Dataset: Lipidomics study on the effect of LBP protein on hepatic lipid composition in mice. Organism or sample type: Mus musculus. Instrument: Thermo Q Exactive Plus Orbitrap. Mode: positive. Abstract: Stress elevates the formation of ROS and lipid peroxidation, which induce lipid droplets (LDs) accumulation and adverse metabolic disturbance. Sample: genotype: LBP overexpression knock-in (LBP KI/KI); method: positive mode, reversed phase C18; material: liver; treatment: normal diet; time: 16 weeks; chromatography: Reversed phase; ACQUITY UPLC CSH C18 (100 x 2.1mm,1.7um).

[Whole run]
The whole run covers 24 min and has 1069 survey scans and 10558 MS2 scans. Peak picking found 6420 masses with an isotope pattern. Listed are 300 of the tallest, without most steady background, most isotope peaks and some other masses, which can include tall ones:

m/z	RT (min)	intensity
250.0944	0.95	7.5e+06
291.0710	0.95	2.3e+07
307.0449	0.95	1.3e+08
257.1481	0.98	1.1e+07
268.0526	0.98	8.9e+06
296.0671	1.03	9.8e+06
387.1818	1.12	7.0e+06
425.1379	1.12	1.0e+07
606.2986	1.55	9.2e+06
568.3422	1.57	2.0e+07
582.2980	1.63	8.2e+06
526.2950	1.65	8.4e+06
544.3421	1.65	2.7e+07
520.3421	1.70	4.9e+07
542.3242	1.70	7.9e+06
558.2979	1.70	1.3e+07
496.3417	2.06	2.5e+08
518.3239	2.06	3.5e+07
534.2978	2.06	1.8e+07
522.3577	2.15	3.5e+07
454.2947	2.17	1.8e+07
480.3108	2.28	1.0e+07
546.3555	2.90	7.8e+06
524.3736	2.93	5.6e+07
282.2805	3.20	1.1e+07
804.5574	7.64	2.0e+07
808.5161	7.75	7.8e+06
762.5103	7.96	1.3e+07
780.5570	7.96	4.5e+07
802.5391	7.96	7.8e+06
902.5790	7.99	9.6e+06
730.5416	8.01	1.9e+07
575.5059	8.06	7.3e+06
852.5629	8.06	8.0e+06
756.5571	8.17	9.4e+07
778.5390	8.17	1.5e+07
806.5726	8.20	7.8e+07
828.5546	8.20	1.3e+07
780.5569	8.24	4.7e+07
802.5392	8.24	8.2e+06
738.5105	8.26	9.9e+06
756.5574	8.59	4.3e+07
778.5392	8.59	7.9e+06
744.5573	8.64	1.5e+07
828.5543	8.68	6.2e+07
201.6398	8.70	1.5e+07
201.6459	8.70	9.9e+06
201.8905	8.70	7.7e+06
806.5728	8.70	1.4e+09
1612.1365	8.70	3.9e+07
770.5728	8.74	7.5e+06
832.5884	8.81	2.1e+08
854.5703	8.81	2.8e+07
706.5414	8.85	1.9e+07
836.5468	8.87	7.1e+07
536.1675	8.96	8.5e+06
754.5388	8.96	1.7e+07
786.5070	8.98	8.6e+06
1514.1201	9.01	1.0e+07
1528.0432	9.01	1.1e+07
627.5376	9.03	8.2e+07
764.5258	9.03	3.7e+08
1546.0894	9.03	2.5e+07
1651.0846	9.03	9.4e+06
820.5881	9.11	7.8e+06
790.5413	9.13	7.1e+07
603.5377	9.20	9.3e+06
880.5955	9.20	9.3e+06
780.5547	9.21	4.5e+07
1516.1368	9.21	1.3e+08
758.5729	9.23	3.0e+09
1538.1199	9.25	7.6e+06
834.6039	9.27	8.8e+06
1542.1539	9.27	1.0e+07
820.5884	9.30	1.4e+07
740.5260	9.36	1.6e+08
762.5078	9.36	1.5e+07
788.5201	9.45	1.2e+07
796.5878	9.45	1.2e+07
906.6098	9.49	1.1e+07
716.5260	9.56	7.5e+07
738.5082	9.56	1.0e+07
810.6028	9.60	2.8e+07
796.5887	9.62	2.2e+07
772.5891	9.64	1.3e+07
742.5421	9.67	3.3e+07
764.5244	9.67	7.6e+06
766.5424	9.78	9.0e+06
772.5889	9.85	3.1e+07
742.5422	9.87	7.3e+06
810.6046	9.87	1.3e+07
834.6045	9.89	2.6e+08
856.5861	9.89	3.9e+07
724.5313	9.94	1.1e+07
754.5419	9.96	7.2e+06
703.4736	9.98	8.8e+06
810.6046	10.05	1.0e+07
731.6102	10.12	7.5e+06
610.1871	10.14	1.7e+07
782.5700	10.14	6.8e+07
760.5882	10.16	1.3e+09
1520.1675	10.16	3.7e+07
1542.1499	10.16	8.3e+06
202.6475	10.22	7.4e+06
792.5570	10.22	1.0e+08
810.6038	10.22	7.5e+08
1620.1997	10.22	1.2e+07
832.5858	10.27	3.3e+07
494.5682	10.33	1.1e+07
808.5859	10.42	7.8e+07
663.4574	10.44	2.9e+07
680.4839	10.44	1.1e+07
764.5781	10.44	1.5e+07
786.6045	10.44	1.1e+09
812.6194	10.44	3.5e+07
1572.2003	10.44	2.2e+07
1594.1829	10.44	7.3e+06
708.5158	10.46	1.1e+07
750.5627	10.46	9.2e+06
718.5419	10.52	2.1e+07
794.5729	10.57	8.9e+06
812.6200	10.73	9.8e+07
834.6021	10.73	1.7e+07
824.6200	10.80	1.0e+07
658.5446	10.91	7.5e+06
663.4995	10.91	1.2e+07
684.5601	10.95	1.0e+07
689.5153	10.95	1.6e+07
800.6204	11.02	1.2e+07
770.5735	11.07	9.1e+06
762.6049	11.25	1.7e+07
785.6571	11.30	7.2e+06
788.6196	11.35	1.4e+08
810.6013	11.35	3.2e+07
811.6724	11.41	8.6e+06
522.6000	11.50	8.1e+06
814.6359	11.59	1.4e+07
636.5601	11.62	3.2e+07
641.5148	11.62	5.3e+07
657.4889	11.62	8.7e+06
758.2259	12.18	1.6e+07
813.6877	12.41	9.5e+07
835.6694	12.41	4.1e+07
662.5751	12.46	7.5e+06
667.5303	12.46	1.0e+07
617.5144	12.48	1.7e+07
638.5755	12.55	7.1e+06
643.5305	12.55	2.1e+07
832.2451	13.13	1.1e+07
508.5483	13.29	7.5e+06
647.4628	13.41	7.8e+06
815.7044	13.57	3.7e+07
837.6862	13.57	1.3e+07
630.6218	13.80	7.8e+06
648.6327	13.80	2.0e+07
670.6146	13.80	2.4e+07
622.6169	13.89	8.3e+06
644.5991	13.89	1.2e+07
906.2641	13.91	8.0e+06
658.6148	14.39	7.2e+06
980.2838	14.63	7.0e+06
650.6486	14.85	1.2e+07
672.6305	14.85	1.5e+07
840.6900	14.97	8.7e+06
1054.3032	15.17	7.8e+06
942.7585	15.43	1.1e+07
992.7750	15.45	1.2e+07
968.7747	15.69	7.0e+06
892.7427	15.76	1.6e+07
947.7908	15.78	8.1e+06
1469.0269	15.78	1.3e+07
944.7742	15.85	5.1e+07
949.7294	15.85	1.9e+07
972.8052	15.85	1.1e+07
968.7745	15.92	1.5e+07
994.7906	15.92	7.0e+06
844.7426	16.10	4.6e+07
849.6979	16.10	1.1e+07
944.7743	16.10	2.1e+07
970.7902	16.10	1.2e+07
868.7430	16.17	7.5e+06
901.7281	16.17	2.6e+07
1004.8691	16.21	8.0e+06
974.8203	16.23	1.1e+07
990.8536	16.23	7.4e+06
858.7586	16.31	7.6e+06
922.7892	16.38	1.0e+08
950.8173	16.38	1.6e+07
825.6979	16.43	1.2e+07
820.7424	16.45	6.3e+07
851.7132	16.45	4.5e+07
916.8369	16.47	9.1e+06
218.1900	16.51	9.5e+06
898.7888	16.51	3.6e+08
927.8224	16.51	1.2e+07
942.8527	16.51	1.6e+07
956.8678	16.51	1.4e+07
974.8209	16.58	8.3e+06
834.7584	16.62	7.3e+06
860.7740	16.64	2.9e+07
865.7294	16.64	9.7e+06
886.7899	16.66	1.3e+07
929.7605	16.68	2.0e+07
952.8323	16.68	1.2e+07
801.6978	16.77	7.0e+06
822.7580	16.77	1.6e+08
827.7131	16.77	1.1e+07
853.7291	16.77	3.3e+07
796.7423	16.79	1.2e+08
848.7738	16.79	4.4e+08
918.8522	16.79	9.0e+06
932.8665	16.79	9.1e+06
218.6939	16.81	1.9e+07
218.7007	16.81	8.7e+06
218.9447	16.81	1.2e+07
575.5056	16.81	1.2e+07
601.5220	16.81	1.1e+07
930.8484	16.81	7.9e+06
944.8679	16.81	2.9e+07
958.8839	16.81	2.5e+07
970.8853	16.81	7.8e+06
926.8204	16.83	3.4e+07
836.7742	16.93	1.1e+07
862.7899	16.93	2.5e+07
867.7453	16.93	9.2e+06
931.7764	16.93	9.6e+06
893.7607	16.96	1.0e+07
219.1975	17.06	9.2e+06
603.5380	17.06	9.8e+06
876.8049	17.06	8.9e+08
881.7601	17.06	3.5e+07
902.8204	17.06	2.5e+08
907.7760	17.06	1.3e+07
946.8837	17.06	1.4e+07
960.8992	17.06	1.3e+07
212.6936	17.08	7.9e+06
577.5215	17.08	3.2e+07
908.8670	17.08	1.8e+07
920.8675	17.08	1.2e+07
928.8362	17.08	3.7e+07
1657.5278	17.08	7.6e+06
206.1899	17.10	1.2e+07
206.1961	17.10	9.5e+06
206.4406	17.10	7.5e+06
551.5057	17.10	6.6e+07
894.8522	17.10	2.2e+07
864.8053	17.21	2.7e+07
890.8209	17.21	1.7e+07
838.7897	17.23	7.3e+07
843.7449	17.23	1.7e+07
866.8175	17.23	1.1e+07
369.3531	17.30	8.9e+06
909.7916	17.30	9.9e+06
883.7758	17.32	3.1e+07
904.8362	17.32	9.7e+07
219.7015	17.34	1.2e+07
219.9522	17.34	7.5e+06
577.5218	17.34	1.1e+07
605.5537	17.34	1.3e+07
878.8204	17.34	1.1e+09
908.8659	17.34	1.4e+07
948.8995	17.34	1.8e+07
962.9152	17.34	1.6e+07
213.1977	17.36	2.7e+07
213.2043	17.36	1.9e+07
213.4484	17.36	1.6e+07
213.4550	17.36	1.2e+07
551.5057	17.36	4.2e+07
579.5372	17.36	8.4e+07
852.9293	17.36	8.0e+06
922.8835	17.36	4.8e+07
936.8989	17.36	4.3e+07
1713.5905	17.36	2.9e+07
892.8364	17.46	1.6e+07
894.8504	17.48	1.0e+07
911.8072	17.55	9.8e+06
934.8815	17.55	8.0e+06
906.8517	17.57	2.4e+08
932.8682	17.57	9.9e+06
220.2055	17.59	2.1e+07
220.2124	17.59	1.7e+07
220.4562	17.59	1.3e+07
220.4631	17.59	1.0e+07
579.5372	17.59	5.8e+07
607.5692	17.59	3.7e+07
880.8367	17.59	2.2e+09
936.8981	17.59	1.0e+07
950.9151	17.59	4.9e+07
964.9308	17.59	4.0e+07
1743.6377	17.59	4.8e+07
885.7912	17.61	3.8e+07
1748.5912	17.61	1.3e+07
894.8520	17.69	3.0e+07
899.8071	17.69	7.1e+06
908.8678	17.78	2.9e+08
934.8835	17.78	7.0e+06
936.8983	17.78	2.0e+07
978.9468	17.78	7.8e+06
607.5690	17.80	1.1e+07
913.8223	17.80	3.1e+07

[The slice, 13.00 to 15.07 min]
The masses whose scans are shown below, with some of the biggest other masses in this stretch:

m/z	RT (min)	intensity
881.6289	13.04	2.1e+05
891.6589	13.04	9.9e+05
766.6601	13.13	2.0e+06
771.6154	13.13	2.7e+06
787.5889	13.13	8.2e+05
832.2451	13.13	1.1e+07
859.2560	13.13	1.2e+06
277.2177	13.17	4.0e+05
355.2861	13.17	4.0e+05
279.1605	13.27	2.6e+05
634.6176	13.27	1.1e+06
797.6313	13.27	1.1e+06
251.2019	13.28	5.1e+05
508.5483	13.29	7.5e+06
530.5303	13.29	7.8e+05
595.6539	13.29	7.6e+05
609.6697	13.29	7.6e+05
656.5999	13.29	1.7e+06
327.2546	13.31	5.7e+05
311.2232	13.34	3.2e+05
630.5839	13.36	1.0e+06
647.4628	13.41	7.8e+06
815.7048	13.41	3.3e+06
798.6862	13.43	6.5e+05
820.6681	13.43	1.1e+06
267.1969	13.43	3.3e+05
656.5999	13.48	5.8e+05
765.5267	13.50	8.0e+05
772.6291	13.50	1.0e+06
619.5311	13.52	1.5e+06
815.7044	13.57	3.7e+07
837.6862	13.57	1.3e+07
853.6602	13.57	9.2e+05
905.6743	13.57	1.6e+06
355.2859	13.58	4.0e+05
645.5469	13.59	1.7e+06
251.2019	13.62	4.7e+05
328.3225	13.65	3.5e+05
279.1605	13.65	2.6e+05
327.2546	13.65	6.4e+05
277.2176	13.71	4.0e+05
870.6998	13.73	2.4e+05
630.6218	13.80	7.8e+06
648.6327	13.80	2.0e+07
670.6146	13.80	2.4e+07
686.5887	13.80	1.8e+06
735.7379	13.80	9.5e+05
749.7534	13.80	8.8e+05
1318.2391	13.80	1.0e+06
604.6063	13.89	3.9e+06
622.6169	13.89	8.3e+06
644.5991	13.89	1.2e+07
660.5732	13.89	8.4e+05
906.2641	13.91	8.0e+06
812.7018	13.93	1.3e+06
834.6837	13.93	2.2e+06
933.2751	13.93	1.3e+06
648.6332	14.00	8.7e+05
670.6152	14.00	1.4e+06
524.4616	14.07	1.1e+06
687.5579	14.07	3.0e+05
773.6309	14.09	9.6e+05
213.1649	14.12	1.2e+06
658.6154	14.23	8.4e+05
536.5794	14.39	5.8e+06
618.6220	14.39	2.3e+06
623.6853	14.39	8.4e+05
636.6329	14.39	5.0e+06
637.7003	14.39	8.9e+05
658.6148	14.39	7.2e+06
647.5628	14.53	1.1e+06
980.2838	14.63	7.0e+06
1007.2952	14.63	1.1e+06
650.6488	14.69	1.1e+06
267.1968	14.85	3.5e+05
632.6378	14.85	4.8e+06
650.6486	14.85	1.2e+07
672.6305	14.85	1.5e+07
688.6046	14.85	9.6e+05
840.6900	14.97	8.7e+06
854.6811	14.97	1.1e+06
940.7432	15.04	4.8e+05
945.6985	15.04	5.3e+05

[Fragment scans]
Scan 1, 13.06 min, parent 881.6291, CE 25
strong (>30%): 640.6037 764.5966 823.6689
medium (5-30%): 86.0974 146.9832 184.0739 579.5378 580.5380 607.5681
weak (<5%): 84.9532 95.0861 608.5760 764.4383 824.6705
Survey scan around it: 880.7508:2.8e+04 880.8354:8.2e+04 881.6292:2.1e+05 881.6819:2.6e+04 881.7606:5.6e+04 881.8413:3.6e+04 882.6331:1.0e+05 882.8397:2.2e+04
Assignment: Ion formula probably C52H85N2O9+. This spectrum alone may not be enough to confirm it.

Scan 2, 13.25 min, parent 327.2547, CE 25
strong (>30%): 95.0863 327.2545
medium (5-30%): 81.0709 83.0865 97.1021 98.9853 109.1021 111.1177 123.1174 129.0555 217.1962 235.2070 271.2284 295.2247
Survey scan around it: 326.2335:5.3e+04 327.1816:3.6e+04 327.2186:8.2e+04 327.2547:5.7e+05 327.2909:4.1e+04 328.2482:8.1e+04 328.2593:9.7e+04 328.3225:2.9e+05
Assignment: The ion is C19H35O4+.
Peak formulas, by exact mass:
  m/z 81.0709 C6H9+
  m/z 83.0865 C6H11+
  m/z 95.0863 C7H11+
  m/z 97.1021 C7H13+
  m/z 109.1021 C8H13+
  m/z 111.1177 C8H15+
  m/z 123.1174 C9H15+
  m/z 129.0555 C6H9O3+ (C13H26O lost)
  m/z 217.1962 C16H25+
  m/z 235.2070 C16H27O+ (C3H8O3 lost)
  m/z 271.2284 C16H31O3+ (C3H4O lost)
  m/z 327.2545 C19H35O4+ (precursor)

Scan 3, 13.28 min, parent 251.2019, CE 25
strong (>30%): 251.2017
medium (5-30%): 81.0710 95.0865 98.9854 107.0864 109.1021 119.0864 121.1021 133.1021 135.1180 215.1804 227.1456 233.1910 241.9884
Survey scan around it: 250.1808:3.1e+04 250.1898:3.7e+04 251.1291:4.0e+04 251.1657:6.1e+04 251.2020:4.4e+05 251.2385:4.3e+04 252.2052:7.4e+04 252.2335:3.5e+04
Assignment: The ion is C16H27O2+.
Peak formulas, by exact mass:
  m/z 81.0710 C6H9+ (C10H18O2 lost)
  m/z 95.0865 C7H11+ (C9H16O2 lost)
  m/z 107.0864 C8H11+ (C8H16O2 lost)
  m/z 109.1021 C8H13+ (C8H14O2 lost)
  m/z 119.0864 C9H11+ (C7H16O2 lost)
  m/z 121.1021 C9H13+ (C7H14O2 lost)
  m/z 133.1021 C10H13+ (C6H14O2 lost)
  m/z 135.1180 C10H15+ (C6H12O2 lost)
  m/z 215.1804 C16H23+ (2 H2O lost)
  m/z 233.1910 C16H25O+ (H2O lost)
  m/z 251.2017 C16H27O2+ (precursor)

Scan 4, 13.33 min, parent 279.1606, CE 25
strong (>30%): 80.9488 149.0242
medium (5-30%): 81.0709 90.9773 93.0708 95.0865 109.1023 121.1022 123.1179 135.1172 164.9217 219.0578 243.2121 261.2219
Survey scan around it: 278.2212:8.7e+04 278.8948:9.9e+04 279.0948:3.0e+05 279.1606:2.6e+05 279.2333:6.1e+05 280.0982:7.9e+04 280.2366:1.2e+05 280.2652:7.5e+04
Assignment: The ion is C16H23O4+.
Peak formulas, by exact mass:
  m/z 81.0709 C6H9+ (C10H14O4 lost)
  m/z 93.0708 C7H9+ (C9H14O4 lost)
  m/z 95.0865 C7H11+ (C9H12O4 lost)
  m/z 109.1023 C8H13+ (C8H10O4 lost)
  m/z 121.1022 C9H13+ (C7H10O4 lost)
  m/z 123.1179 C9H15+ (C7H8O4 lost)
  m/z 135.1172 C10H15+ (C6H8O4 lost)
  m/z 149.0242 C8H5O3+ (C8H18O lost)

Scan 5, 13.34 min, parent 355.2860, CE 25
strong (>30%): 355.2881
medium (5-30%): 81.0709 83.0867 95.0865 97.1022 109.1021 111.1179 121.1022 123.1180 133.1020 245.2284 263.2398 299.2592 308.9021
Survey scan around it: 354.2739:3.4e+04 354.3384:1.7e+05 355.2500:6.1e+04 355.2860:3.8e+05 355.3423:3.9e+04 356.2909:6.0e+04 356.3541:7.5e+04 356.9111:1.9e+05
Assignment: The ion is C21H39O4+.
Peak formulas, by exact mass:
  m/z 81.0709 C6H9+
  m/z 83.0867 C6H11+
  m/z 95.0865 C7H11+
  m/z 97.1022 C7H13+
  m/z 109.1021 C8H13+
  m/z 111.1179 C8H15+
  m/z 121.1022 C9H13+
  m/z 123.1180 C9H15+
  m/z 133.1020 C10H13+
  m/z 245.2284 C18H29+
  m/z 263.2398 C18H31O+ (C3H8O3 lost)
  m/z 355.2881 C21H39O4+ (precursor)

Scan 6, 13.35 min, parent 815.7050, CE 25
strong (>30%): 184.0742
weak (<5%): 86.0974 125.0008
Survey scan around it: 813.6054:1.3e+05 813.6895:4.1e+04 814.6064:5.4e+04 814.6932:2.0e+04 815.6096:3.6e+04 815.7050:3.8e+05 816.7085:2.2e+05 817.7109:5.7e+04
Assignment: Lipid SM 42:1;O2 (C47H95N2O6P, [M+H]+); chains and positions are not fixed.
Peak formulas, by exact mass:
  m/z 184.0742 C5H15NO4P+

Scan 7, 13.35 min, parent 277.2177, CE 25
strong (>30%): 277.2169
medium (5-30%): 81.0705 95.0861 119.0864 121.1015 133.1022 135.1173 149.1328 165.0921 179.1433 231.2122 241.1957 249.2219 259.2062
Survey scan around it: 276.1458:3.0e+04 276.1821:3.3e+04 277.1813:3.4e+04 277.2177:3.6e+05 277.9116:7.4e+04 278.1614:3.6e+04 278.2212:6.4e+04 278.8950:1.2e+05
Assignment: The ion is C18H29O2+.
Peak formulas, by exact mass:
  m/z 81.0705 C6H9+ (C12H20O2 lost)
  m/z 95.0861 C7H11+ (C11H18O2 lost)
  m/z 119.0864 C9H11+ (C9H18O2 lost)
  m/z 121.1015 C9H13+ (C9H16O2 lost)
  m/z 133.1022 C10H13+ (C8H16O2 lost)
  m/z 135.1173 C10H15+ (C8H14O2 lost)
  m/z 149.1328 C11H17+ (C7H12O2 lost)
  m/z 165.0921 C10H13O2+ (C8H16 lost)
  m/z 231.2122 C17H27+ (CH2O2 lost)
  m/z 277.2169 C18H29O2+ (precursor)

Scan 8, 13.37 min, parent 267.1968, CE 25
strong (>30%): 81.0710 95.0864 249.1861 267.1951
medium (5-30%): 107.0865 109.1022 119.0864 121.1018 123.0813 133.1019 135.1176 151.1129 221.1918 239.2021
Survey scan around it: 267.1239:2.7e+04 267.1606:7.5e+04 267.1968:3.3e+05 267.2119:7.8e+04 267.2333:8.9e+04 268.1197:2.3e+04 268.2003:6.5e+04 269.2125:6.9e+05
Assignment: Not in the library, but it fragments like FA 18:2;O offset by -30.0470 = -C2H6. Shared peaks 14, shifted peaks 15. Likely C16H26O3, observed as [M+H]+. Treat the relationship as a lead only.
Peak formulas, by exact mass:
  m/z 81.0710 C6H9+ (C10H18O3 lost)
  m/z 95.0864 C7H11+ (C9H16O3 lost)
  m/z 107.0865 C8H11+ (C8H16O3 lost)
  m/z 109.1022 C8H13+ (C8H14O3 lost)
  m/z 119.0864 C9H11+ (C7H16O3 lost)
  m/z 121.1018 C9H13+ (C7H14O3 lost)
  m/z 123.0813 C8H11O+ (C8H16O2 lost)
  m/z 133.1019 C10H13+ (C6H14O3 lost)
  m/z 135.1176 C10H15+ (C6H12O3 lost)
  m/z 151.1129 C10H15O+ (C6H12O2 lost)
  m/z 221.1918 C15H25O+ (CH2O2 lost)
  m/z 249.1861 C16H25O2+ (H2O lost)
  m/z 267.1951 C16H27O3+ (precursor)

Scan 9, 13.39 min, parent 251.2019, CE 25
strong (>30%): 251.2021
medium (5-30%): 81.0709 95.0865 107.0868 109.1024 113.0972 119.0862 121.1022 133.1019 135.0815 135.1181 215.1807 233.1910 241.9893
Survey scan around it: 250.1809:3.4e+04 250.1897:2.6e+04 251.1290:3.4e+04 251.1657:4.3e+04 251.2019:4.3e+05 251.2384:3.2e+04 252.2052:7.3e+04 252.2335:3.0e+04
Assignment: The ion is C16H27O2+.
Peak formulas, by exact mass:
  m/z 81.0709 C6H9+ (C10H18O2 lost)
  m/z 95.0865 C7H11+ (C9H16O2 lost)
  m/z 107.0868 C8H11+ (C8H16O2 lost)
  m/z 109.1024 C8H13+ (C8H14O2 lost)
  m/z 113.0972 C7H13O+ (C9H14O lost)
  m/z 119.0862 C9H11+ (C7H16O2 lost)
  m/z 121.1022 C9H13+ (C7H14O2 lost)
  m/z 133.1019 C10H13+ (C6H14O2 lost)
  m/z 135.0815 C9H11O+ (C7H16O lost)
  m/z 135.1181 C10H15+ (C6H12O2 lost)
  m/z 215.1807 C16H23+ (2 H2O lost)
  m/z 233.1910 C16H25O+ (H2O lost)
  m/z 251.2021 C16H27O2+ (precursor)

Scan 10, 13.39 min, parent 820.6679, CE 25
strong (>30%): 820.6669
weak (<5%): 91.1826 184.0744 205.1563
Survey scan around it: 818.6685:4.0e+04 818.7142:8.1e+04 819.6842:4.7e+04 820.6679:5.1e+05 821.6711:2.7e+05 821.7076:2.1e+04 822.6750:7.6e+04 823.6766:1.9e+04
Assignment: The ion is C47H91NNaO8+. This ion alone may not settle the call.

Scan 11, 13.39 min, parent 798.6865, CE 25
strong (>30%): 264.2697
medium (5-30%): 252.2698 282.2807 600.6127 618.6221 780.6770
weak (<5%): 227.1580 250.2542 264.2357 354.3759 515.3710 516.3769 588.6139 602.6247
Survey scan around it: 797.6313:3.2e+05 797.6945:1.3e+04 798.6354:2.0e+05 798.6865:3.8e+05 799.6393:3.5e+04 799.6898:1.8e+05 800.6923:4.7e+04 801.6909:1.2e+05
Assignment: [M+H]+ of HexCer 18:1;O2/23:0, C47H91NO8 (rule-based lipid annotation).
Peak formulas, by exact mass:
  m/z 252.2698 C17H34N+
  m/z 282.2807 C18H36NO+
  m/z 600.6127 C41H78NO+ (C6H14O7 lost)
  m/z 618.6221 C41H80NO2+ (C6H12O6 lost)
  m/z 780.6770 C47H90NO7+ (H2O lost)

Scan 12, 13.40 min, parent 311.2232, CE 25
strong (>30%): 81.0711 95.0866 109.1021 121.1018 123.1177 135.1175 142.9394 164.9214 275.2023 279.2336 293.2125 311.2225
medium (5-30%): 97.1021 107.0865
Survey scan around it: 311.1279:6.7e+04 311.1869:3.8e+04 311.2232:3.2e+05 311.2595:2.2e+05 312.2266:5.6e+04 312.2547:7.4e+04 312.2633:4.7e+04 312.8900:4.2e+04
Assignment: The ion is C18H31O4+.
Peak formulas, by exact mass:
  m/z 81.0711 C6H9+
  m/z 95.0866 C7H11+
  m/z 97.1021 C7H13+
  m/z 107.0865 C8H11+
  m/z 109.1021 C8H13+
  m/z 121.1018 C9H13+ (C9H18O4 lost)
  m/z 123.1177 C9H15+ (C9H16O4 lost)
  m/z 135.1175 C10H15+ (C8H16O4 lost)
  m/z 275.2023 C18H27O2+ (2 H2O lost)
  m/z 311.2225 C18H31O4+ (precursor)

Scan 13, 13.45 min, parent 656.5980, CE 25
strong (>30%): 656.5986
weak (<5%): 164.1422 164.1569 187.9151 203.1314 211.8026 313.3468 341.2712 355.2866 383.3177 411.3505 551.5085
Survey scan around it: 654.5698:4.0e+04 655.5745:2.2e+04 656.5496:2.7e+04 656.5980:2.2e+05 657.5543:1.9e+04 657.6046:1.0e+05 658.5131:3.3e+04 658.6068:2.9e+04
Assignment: Lipid Cer 41:2;O2 (C41H79NO3, [M+Na]+); chains and positions are not fixed. This ion alone may not settle the call.
Peak formulas, by exact mass:
  m/z 164.1422 C9H19NNa+
  m/z 656.5986 C41H79NNaO3+ (precursor)

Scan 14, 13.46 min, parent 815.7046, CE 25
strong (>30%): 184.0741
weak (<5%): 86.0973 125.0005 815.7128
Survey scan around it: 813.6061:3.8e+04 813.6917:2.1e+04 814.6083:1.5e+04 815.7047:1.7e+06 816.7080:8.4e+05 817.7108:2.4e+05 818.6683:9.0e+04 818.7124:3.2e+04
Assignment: Lipid SM 42:1;O2 (C47H95N2O6P, [M+H]+); chains and positions are not fixed.
Peak formulas, by exact mass:
  m/z 86.0973 C5H12N+
  m/z 184.0741 C5H15NO4P+
  m/z 815.7128 C47H96N2O6P+ (precursor)

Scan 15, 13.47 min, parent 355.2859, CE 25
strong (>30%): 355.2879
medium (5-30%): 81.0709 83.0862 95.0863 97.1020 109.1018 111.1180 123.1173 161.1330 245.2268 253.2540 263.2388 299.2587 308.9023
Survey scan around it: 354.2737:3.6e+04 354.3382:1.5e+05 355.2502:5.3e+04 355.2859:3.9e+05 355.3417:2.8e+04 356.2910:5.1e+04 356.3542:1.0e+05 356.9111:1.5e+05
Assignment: The ion is C21H39O4+. May be an in-source fragment.
Peak formulas, by exact mass:
  m/z 81.0709 C6H9+
  m/z 83.0862 C6H11+
  m/z 95.0863 C7H11+
  m/z 97.1020 C7H13+
  m/z 109.1018 C8H13+
  m/z 111.1180 C8H15+
  m/z 123.1173 C9H15+
  m/z 161.1330 C12H17+
  m/z 253.2540 C17H33O+ (C4H6O3 lost)
  m/z 263.2388 C18H31O+ (C3H8O3 lost)
  m/z 355.2879 C21H39O4+ (precursor)

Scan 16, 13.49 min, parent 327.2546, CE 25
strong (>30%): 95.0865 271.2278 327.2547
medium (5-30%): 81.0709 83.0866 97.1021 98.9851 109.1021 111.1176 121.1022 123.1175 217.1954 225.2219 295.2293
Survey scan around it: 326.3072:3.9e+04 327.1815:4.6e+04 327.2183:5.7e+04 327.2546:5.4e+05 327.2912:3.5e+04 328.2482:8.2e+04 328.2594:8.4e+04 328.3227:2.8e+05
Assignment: The ion is C19H35O4+.
Peak formulas, by exact mass:
  m/z 81.0709 C6H9+
  m/z 83.0866 C6H11+
  m/z 95.0865 C7H11+
  m/z 97.1021 C7H13+
  m/z 109.1021 C8H13+
  m/z 111.1176 C8H15+
  m/z 121.1022 C9H13+
  m/z 123.1175 C9H15+
  m/z 295.2293 C18H31O3+ (CH4O lost)
  m/z 327.2547 C19H35O4+ (precursor)

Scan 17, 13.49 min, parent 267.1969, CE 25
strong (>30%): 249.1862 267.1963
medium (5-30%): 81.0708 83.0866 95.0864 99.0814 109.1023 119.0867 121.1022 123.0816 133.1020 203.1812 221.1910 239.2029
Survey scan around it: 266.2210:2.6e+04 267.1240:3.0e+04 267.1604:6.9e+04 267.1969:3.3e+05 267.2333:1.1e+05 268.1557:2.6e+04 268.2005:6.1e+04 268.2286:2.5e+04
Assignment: Level 3: related to FA 18:2;O, with -C2H6 (-30.0470 Da). 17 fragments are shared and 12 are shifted. Formula C16H26O3, [M+H]+. Treat the relationship as a lead only.
Peak formulas, by exact mass:
  m/z 81.0708 C6H9+ (C10H18O3 lost)
  m/z 83.0866 C6H11+ (C10H16O3 lost)
  m/z 95.0864 C7H11+ (C9H16O3 lost)
  m/z 99.0814 C6H11O+ (C10H16O2 lost)
  m/z 109.1023 C8H13+ (C8H14O3 lost)
  m/z 119.0867 C9H11+ (C7H16O3 lost)
  m/z 121.1022 C9H13+ (C7H14O3 lost)
  m/z 123.0816 C8H11O+ (C8H16O2 lost)
  m/z 133.1020 C10H13+ (C6H14O3 lost)
  m/z 203.1812 C15H23+ (CH2O2 + H2O lost)
  m/z 221.1910 C15H25O+ (CH2O2 lost)
  m/z 249.1862 C16H25O2+ (H2O lost)
  m/z 267.1963 C16H27O3+ (precursor)

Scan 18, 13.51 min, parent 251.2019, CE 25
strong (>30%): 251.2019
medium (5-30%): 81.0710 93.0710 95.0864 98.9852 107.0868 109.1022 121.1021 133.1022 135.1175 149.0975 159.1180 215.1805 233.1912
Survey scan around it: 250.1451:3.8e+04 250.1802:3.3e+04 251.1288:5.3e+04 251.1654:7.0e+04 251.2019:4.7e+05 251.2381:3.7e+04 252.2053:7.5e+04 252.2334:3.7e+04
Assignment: The ion is C16H27O2+.
Peak formulas, by exact mass:
  m/z 81.0710 C6H9+ (C10H18O2 lost)
  m/z 93.0710 C7H9+ (C9H18O2 lost)
  m/z 95.0864 C7H11+ (C9H16O2 lost)
  m/z 107.0868 C8H11+ (C8H16O2 lost)
  m/z 109.1022 C8H13+ (C8H14O2 lost)
  m/z 121.1021 C9H13+ (C7H14O2 lost)
  m/z 133.1022 C10H13+ (C6H14O2 lost)
  m/z 135.1175 C10H15+ (C6H12O2 lost)
  m/z 149.0975 C10H13O+ (C6H14O lost)
  m/z 215.1805 C16H23+ (2 H2O lost)
  m/z 233.1912 C16H25O+ (H2O lost)
  m/z 251.2019 C16H27O2+ (precursor)

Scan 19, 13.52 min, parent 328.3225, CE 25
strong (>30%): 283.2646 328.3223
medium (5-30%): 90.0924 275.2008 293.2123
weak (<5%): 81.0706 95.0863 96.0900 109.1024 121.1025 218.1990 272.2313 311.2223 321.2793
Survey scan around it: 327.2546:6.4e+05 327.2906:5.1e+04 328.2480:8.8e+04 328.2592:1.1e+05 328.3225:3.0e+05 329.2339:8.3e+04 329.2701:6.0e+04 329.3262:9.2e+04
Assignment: The ion is C20H42NO2+.
Possible structures for C20H41NO2 [M+H]+ (probability):
  25% 2-(dimethylamino)ethyl hexadecanoate, CCCCCCCCCCCCCCCC(=O)OCCN(C)C
  7% 1-(dimethylamino)ethyl hexadecanoate, CCCCCCCCCCCCCCCC(=O)OC(C)N(C)C
  6% N-ethyl-N-(2-hydroxyethyl)hexadecanamide, CCCCCCCCCCCCCCCC(=O)N(CC)CCO
  62% none of these
Peak formulas, by exact mass:
  m/z 81.0706 C6H9+
  m/z 90.0924 C4H12NO+
  m/z 95.0863 C7H11+
  m/z 109.1024 C8H13+
  m/z 121.1025 C9H13+
  m/z 283.2646 C18H35O2+ (C2H7N lost)
  m/z 328.3223 C20H42NO2+ (precursor)

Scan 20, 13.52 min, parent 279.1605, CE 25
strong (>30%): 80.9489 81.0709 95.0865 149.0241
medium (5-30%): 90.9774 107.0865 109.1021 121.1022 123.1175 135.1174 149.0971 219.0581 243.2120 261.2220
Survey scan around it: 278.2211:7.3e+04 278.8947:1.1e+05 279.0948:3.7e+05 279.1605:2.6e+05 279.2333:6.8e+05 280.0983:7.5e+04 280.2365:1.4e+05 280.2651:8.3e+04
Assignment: The ion is C16H23O4+.
Peak formulas, by exact mass:
  m/z 81.0709 C6H9+ (C10H14O4 lost)
  m/z 95.0865 C7H11+ (C9H12O4 lost)
  m/z 107.0865 C8H11+ (C8H12O4 lost)
  m/z 109.1021 C8H13+ (C8H10O4 lost)
  m/z 121.1022 C9H13+ (C7H10O4 lost)
  m/z 123.1175 C9H15+ (C7H8O4 lost)
  m/z 135.1174 C10H15+ (C6H8O4 lost)
  m/z 149.0241 C8H5O3+ (C8H18O lost)
  m/z 149.0971 C10H13O+ (C6H10O3 lost)

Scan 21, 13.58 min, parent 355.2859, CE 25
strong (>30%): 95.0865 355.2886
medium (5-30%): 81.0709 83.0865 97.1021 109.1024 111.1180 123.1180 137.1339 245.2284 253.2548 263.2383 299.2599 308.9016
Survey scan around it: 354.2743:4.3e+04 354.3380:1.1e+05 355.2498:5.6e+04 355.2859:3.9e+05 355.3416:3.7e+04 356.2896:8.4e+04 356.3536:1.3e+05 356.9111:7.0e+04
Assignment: The ion is C21H39O4+.
Peak formulas, by exact mass:
  m/z 81.0709 C6H9+
  m/z 83.0865 C6H11+
  m/z 95.0865 C7H11+
  m/z 97.1021 C7H13+
  m/z 109.1024 C8H13+
  m/z 111.1180 C8H15+
  m/z 123.1180 C9H15+
  m/z 137.1339 C10H17+
  m/z 245.2284 C18H29+
  m/z 253.2548 C17H33O+ (C4H6O3 lost)
  m/z 263.2383 C18H31O+ (C3H8O3 lost)
  m/z 299.2599 C18H35O3+ (C3H4O lost)
  m/z 355.2886 C21H39O4+ (precursor)

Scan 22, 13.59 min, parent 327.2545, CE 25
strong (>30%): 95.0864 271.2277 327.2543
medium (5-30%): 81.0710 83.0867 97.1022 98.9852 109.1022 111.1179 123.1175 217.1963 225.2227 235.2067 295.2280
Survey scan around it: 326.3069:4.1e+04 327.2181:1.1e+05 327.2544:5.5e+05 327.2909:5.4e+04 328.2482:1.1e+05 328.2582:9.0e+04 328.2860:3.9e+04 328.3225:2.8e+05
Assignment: The ion is C19H35O4+.
Peak formulas, by exact mass:
  m/z 81.0710 C6H9+
  m/z 83.0867 C6H11+
  m/z 95.0864 C7H11+
  m/z 97.1022 C7H13+
  m/z 109.1022 C8H13+
  m/z 111.1179 C8H15+
  m/z 123.1175 C9H15+
  m/z 217.1963 C16H25+
  m/z 225.2227 C15H29O+ (C4H6O3 lost)
  m/z 235.2067 C16H27O+ (C3H8O3 lost)
  m/z 327.2543 C19H35O4+ (precursor)

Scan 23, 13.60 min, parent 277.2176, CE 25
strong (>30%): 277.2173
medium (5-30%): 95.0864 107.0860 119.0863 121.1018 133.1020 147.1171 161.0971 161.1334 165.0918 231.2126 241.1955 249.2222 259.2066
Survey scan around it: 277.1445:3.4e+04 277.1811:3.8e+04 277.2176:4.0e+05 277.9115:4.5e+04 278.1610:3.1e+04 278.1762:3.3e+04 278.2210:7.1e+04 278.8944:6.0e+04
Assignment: The ion is C18H29O2+.
Peak formulas, by exact mass:
  m/z 95.0864 C7H11+ (C11H18O2 lost)
  m/z 107.0860 C8H11+ (C10H18O2 lost)
  m/z 119.0863 C9H11+ (C9H18O2 lost)
  m/z 121.1018 C9H13+ (C9H16O2 lost)
  m/z 133.1020 C10H13+ (C8H16O2 lost)
  m/z 147.1171 C11H15+ (C7H14O2 lost)
  m/z 161.0971 C11H13O+ (C7H16O lost)
  m/z 161.1334 C12H17+ (C6H12O2 lost)
  m/z 165.0918 C10H13O2+ (C8H16 lost)
  m/z 231.2126 C17H27+ (CH2O2 lost)
  m/z 277.2173 C18H29O2+ (precursor)

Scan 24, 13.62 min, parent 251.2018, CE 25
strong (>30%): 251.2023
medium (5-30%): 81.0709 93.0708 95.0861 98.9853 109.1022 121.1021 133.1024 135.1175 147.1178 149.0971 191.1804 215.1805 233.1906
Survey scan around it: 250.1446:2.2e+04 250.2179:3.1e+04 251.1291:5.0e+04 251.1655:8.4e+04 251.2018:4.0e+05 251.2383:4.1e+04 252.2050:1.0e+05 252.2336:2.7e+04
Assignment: The ion is C16H27O2+.
Peak formulas, by exact mass:
  m/z 81.0709 C6H9+ (C10H18O2 lost)
  m/z 93.0708 C7H9+ (C9H18O2 lost)
  m/z 95.0861 C7H11+ (C9H16O2 lost)
  m/z 109.1022 C8H13+ (C8H14O2 lost)
  m/z 121.1021 C9H13+ (C7H14O2 lost)
  m/z 133.1024 C10H13+ (C6H14O2 lost)
  m/z 135.1175 C10H15+ (C6H12O2 lost)
  m/z 147.1178 C11H15+ (C5H12O2 lost)
  m/z 149.0971 C10H13O+ (C6H14O lost)
  m/z 191.1804 C14H23+ (C2H4O2 lost)
  m/z 215.1805 C16H23+ (2 H2O lost)
  m/z 251.2023 C16H27O2+ (precursor)

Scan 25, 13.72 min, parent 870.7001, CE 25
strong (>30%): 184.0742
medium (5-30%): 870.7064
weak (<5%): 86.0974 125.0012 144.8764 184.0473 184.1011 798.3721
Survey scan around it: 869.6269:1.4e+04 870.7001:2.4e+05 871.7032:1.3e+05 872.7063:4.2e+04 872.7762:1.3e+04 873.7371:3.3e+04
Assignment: Level 3: PC 42:2 | C50H96NO8P | [M+H]+. Only the total of carbons and double bonds is known.
Peak formulas, by exact mass:
  m/z 184.0742 C5H15NO4P+
  m/z 870.7064 C50H97NO8P+ (precursor)

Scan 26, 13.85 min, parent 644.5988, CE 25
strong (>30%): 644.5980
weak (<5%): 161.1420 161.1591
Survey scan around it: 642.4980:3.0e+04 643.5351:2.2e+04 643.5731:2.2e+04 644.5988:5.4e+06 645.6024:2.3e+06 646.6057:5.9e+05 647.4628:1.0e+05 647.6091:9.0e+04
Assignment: Lipid Cer 40:1;O2 (C40H79NO3, [M+Na]+); chains and positions are not fixed. This ion alone may not settle the call.

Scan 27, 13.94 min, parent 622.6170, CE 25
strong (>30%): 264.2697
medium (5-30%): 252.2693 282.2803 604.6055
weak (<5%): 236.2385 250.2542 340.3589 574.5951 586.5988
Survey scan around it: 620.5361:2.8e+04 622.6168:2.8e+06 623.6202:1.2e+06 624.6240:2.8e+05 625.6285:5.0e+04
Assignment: Comes out with scan 26, and together they fit one molecule, C40H79NO3, as [M+Na]+ there and [M+H]+ here. Lipid: Cer 18:1;O2/22:0 (C40H79NO3, [M+H]+).
Peak formulas, by exact mass:
  m/z 250.2542 C17H32N+

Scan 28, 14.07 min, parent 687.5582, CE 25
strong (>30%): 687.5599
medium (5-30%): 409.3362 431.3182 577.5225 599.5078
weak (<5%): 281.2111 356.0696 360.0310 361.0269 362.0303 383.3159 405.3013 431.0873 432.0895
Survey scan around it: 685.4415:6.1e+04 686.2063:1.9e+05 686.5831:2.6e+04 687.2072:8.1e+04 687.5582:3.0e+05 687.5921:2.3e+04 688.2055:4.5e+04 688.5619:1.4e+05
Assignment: C41H76NaO6+; most likely C41H76O6 as [M+Na]+. No structure assigned. Likely class: Glycerolipids.
Peak formulas, by exact mass:
  m/z 281.2111 C15H30NaO3+
  m/z 383.3159 C21H44NaO4+
  m/z 405.3013 C23H42NaO4+
  m/z 409.3362 C25H45O4+
  m/z 431.3182 C25H44NaO4+
  m/z 687.5599 C41H76NaO6+ (precursor)

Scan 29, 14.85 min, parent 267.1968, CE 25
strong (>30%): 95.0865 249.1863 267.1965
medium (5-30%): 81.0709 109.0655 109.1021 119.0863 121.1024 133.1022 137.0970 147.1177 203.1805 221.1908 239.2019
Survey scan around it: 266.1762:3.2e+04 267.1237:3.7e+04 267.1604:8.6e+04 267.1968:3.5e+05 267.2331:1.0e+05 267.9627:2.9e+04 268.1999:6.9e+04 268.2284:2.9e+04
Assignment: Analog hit: 1-methyl-4-(6-methylhept-5-en-2-yl)-2,3-dioxabicyclo[2.2.2]oct-5-ene | CC(C)=CCCC(C)C12C=CC(C)(CC1)OO2 | [M+H]+ | delta +30.0106 | +CH2O. 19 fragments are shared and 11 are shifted. Formula C16H26O3, [M+H]+. The link is tentative.
Peak formulas, by exact mass:
  m/z 81.0709 C6H9+ (C10H18O3 lost)
  m/z 95.0865 C7H11+ (C9H16O3 lost)
  m/z 109.0655 C7H9O+ (C9H18O2 lost)
  m/z 109.1021 C8H13+ (C8H14O3 lost)
  m/z 119.0863 C9H11+ (C7H16O3 lost)
  m/z 121.1024 C9H13+ (C7H14O3 lost)
  m/z 133.1022 C10H13+ (C6H14O3 lost)
  m/z 137.0970 C9H13O+ (C7H14O2 lost)
  m/z 147.1177 C11H15+ (C5H12O3 lost)
  m/z 203.1805 C15H23+ (CH2O2 + H2O lost)
  m/z 249.1863 C16H25O2+ (H2O lost)
  m/z 267.1965 C16H27O3+ (precursor)

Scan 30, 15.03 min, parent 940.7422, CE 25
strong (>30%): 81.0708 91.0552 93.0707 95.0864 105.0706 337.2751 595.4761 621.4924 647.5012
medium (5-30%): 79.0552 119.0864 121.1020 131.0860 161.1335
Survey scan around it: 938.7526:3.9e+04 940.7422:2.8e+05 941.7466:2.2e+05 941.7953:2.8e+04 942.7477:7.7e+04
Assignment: C61H98NO6+; most likely C61H94O6 as [M+NH4]+. No structure assigned. Likely class: Glycerolipids.
Peak formulas, by exact mass:
  m/z 79.0552 C6H7+
  m/z 81.0708 C6H9+
  m/z 91.0552 C7H7+
  m/z 93.0707 C7H9+
  m/z 95.0864 C7H11+
  m/z 105.0706 C8H9+
  m/z 119.0864 C9H11+
  m/z 121.1020 C9H13+
  m/z 131.0860 C10H11+
  m/z 161.1335 C12H17+
  m/z 595.4761 C39H63O4+
  m/z 621.4924 C41H65O4+

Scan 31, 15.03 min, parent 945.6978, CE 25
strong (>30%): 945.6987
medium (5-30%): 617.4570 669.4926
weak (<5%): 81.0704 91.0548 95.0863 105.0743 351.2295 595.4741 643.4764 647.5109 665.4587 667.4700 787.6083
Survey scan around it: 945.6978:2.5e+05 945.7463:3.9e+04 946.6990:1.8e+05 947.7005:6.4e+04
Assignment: Elutes with scan 30, and the two masses fit one molecule, C61H94O6, as [M+NH4]+ there and [M+Na]+ here. The ion is then C61H94NaO6+.
Peak formulas, by exact mass:
  m/z 81.0704 C6H9+
  m/z 91.0548 C7H7+
  m/z 95.0863 C7H11+
  m/z 595.4741 C37H64NaO4+
  m/z 617.4570 C39H62NaO4+
  m/z 647.5109 C43H67O4+
  m/z 665.4587 C43H62NaO4+
  m/z 945.6987 C61H94NaO6+ (precursor)

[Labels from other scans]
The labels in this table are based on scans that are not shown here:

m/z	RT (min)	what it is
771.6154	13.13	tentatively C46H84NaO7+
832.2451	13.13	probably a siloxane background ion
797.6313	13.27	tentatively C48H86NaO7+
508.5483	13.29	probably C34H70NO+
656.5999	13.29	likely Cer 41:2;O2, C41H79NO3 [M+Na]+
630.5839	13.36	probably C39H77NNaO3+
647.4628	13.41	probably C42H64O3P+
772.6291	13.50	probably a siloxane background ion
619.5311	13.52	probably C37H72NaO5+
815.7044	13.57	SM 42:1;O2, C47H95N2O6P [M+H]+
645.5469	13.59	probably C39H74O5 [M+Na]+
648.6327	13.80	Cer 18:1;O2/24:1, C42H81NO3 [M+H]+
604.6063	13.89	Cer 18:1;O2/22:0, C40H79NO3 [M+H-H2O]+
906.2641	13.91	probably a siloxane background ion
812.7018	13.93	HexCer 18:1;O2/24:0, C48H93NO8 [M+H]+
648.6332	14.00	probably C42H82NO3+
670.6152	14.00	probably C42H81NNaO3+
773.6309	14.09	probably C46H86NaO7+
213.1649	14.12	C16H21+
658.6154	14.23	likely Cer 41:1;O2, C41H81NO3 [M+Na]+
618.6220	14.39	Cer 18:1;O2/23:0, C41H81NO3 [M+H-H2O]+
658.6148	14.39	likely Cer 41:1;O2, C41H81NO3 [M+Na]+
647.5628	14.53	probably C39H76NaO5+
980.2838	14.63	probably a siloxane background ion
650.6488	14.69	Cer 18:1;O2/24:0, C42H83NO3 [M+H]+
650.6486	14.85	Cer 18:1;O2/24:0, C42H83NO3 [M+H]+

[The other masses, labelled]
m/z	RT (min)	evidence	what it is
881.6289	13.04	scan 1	tentatively C52H85N2O9+
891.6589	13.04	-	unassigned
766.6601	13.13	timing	probably [M+NH4]+ of the molecule that gives 771.6154 (tentatively C46H84O7)
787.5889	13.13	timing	probably [M+K]+ of the molecule that gives 771.6154 (tentatively C46H84O7)
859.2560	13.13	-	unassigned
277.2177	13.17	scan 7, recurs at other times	C18H29O2+ (perhaps background, or a peak's tail)
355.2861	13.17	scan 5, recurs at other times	C21H39O4+ (perhaps background, or a peak's tail)
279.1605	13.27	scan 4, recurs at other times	C16H23O4+ (perhaps background, or a peak's tail)
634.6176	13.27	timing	probably [M+H]+ of the molecule that gives 656.5999 (likely Cer 41:2;O2)
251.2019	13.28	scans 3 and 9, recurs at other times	C16H27O2+ (perhaps background, or a peak's tail)
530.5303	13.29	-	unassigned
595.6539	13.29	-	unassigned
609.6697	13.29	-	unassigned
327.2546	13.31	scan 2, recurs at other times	C19H35O4+ (perhaps background, or a peak's tail)
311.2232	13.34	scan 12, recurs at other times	C18H31O4+ (perhaps background, or a peak's tail)
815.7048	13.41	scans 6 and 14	SM 42:1;O2, C47H95N2O6P [M+H]+
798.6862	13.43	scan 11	HexCer 18:1;O2/23:0, C47H91NO8 [M+H]+
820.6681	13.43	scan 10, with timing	probably [M+Na]+ of the molecule that gives 798.6862 (HexCer 18:1;O2/23:0)
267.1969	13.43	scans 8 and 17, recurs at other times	probably C16H26O3 [M+H]+ (perhaps background, or a peak's tail)
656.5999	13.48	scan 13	likely Cer 41:2;O2, C41H79NO3 [M+Na]+
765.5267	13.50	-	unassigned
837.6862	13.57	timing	probably [M+Na]+ of the molecule that gives 815.7044 (SM 42:1;O2)
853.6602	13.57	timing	probably [M+K]+ of the molecule that gives 815.7044 (SM 42:1;O2)
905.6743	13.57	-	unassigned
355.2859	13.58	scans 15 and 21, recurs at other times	C21H39O4+ (perhaps background, or a peak's tail)
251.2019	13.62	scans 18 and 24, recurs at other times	C16H27O2+ (perhaps background, or a peak's tail)
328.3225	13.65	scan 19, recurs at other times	C20H42NO2+ (perhaps background, or a peak's tail)
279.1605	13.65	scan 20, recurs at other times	C16H23O4+ (perhaps background, or a peak's tail)
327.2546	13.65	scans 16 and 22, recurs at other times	C19H35O4+ (perhaps background, or a peak's tail)
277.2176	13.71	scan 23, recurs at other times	C18H29O2+ (perhaps background, or a peak's tail)
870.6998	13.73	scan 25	PC 42:2, C50H96NO8P [M+H]+
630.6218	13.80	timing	probably [M+H-H2O]+ of the molecule that gives 648.6327 (Cer 18:1;O2/24:1)
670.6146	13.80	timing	probably [M+Na]+ of the molecule that gives 648.6327 (Cer 18:1;O2/24:1)
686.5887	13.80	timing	probably [M+K]+ of the molecule that gives 648.6327 (Cer 18:1;O2/24:1)
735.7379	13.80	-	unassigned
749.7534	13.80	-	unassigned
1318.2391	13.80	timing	probably [2M+Na]+ of the molecule that gives 648.6327 (Cer 18:1;O2/24:1)
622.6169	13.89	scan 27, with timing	probably [M+H]+ of the molecule that gives 644.5991 (likely Cer 40:1;O2)
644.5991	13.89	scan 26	likely Cer 40:1;O2, C40H79NO3 [M+Na]+
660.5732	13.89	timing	probably [M+K]+ of the molecule that gives 644.5991 (likely Cer 40:1;O2)
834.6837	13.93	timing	probably [M+Na]+ of the molecule that gives 812.7018 (HexCer 18:1;O2/24:0)
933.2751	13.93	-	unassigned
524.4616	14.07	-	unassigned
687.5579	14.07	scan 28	probably C41H76O6 [M+Na]+
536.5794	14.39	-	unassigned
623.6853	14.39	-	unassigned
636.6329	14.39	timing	probably [M+H]+ of the molecule that gives 658.6148 (likely Cer 41:1;O2)
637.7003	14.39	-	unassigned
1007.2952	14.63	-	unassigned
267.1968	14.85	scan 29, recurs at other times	probably C16H26O3 [M+H]+ (perhaps background, or a peak's tail)
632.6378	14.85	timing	probably [M+H-H2O]+ of the molecule that gives 650.6486 (Cer 18:1;O2/24:0)
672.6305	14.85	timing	probably [M+Na]+ of the molecule that gives 650.6486 (Cer 18:1;O2/24:0)
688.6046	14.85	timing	probably [M+K]+ of the molecule that gives 650.6486 (Cer 18:1;O2/24:0)
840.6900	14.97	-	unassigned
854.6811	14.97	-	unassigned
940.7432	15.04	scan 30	probably C61H94O6 [M+NH4]+
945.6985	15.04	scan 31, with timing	probably [M+Na]+ of the molecule that gives 940.7432 (C61H94O6)

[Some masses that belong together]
- At 13.13 min, 3 masses probably come from one molecule, C46H84O7: 771.6154 [M+Na]+, 766.6601 [M+NH4]+ and 787.5889 [M+K]+.
- At 13.29 min, 2 masses probably come from one molecule, likely Cer 41:2;O2 (C41H79NO3): 656.5999 [M+Na]+ and 634.6176 [M+H]+.
- At 13.43 min, 2 masses probably come from one molecule, HexCer 18:1;O2/23:0 (C47H91NO8): 798.6862 [M+H]+ and 820.6681 [M+Na]+.
- At 13.57 min, 3 masses probably come from one molecule, SM 42:1;O2 (C47H95N2O6P): 815.7044 [M+H]+, 837.6862 [M+Na]+ and 853.6602 [M+K]+.
- At 13.80 min, 5 masses probably come from one molecule, Cer 18:1;O2/24:1 (C42H81NO3): 648.6327 [M+H]+, 670.6146 [M+Na]+, 686.5887 [M+K]+, 630.6218 [M+H-H2O]+ and 1318.2391 [2M+Na]+.
- At 13.89 min, 3 masses probably come from one molecule, likely Cer 40:1;O2 (C40H79NO3): 644.5991 [M+Na]+, 622.6169 [M+H]+ and 660.5732 [M+K]+.
- At 13.93 min, 2 masses probably come from one molecule, HexCer 18:1;O2/24:0 (C48H93NO8): 812.7018 [M+H]+ and 834.6837 [M+Na]+.
- At 14.39 min, 2 masses probably come from one molecule, likely Cer 41:1;O2 (C41H81NO3): 658.6148 [M+Na]+ and 636.6329 [M+H]+.
- At 14.85 min, 4 masses probably come from one molecule, Cer 18:1;O2/24:0 (C42H83NO3): 650.6486 [M+H]+, 672.6305 [M+Na]+, 688.6046 [M+K]+ and 632.6378 [M+H-H2O]+.
- At 15.04 min, 2 masses probably come from one molecule, C61H94O6: 940.7432 [M+NH4]+ and 945.6985 [M+Na]+.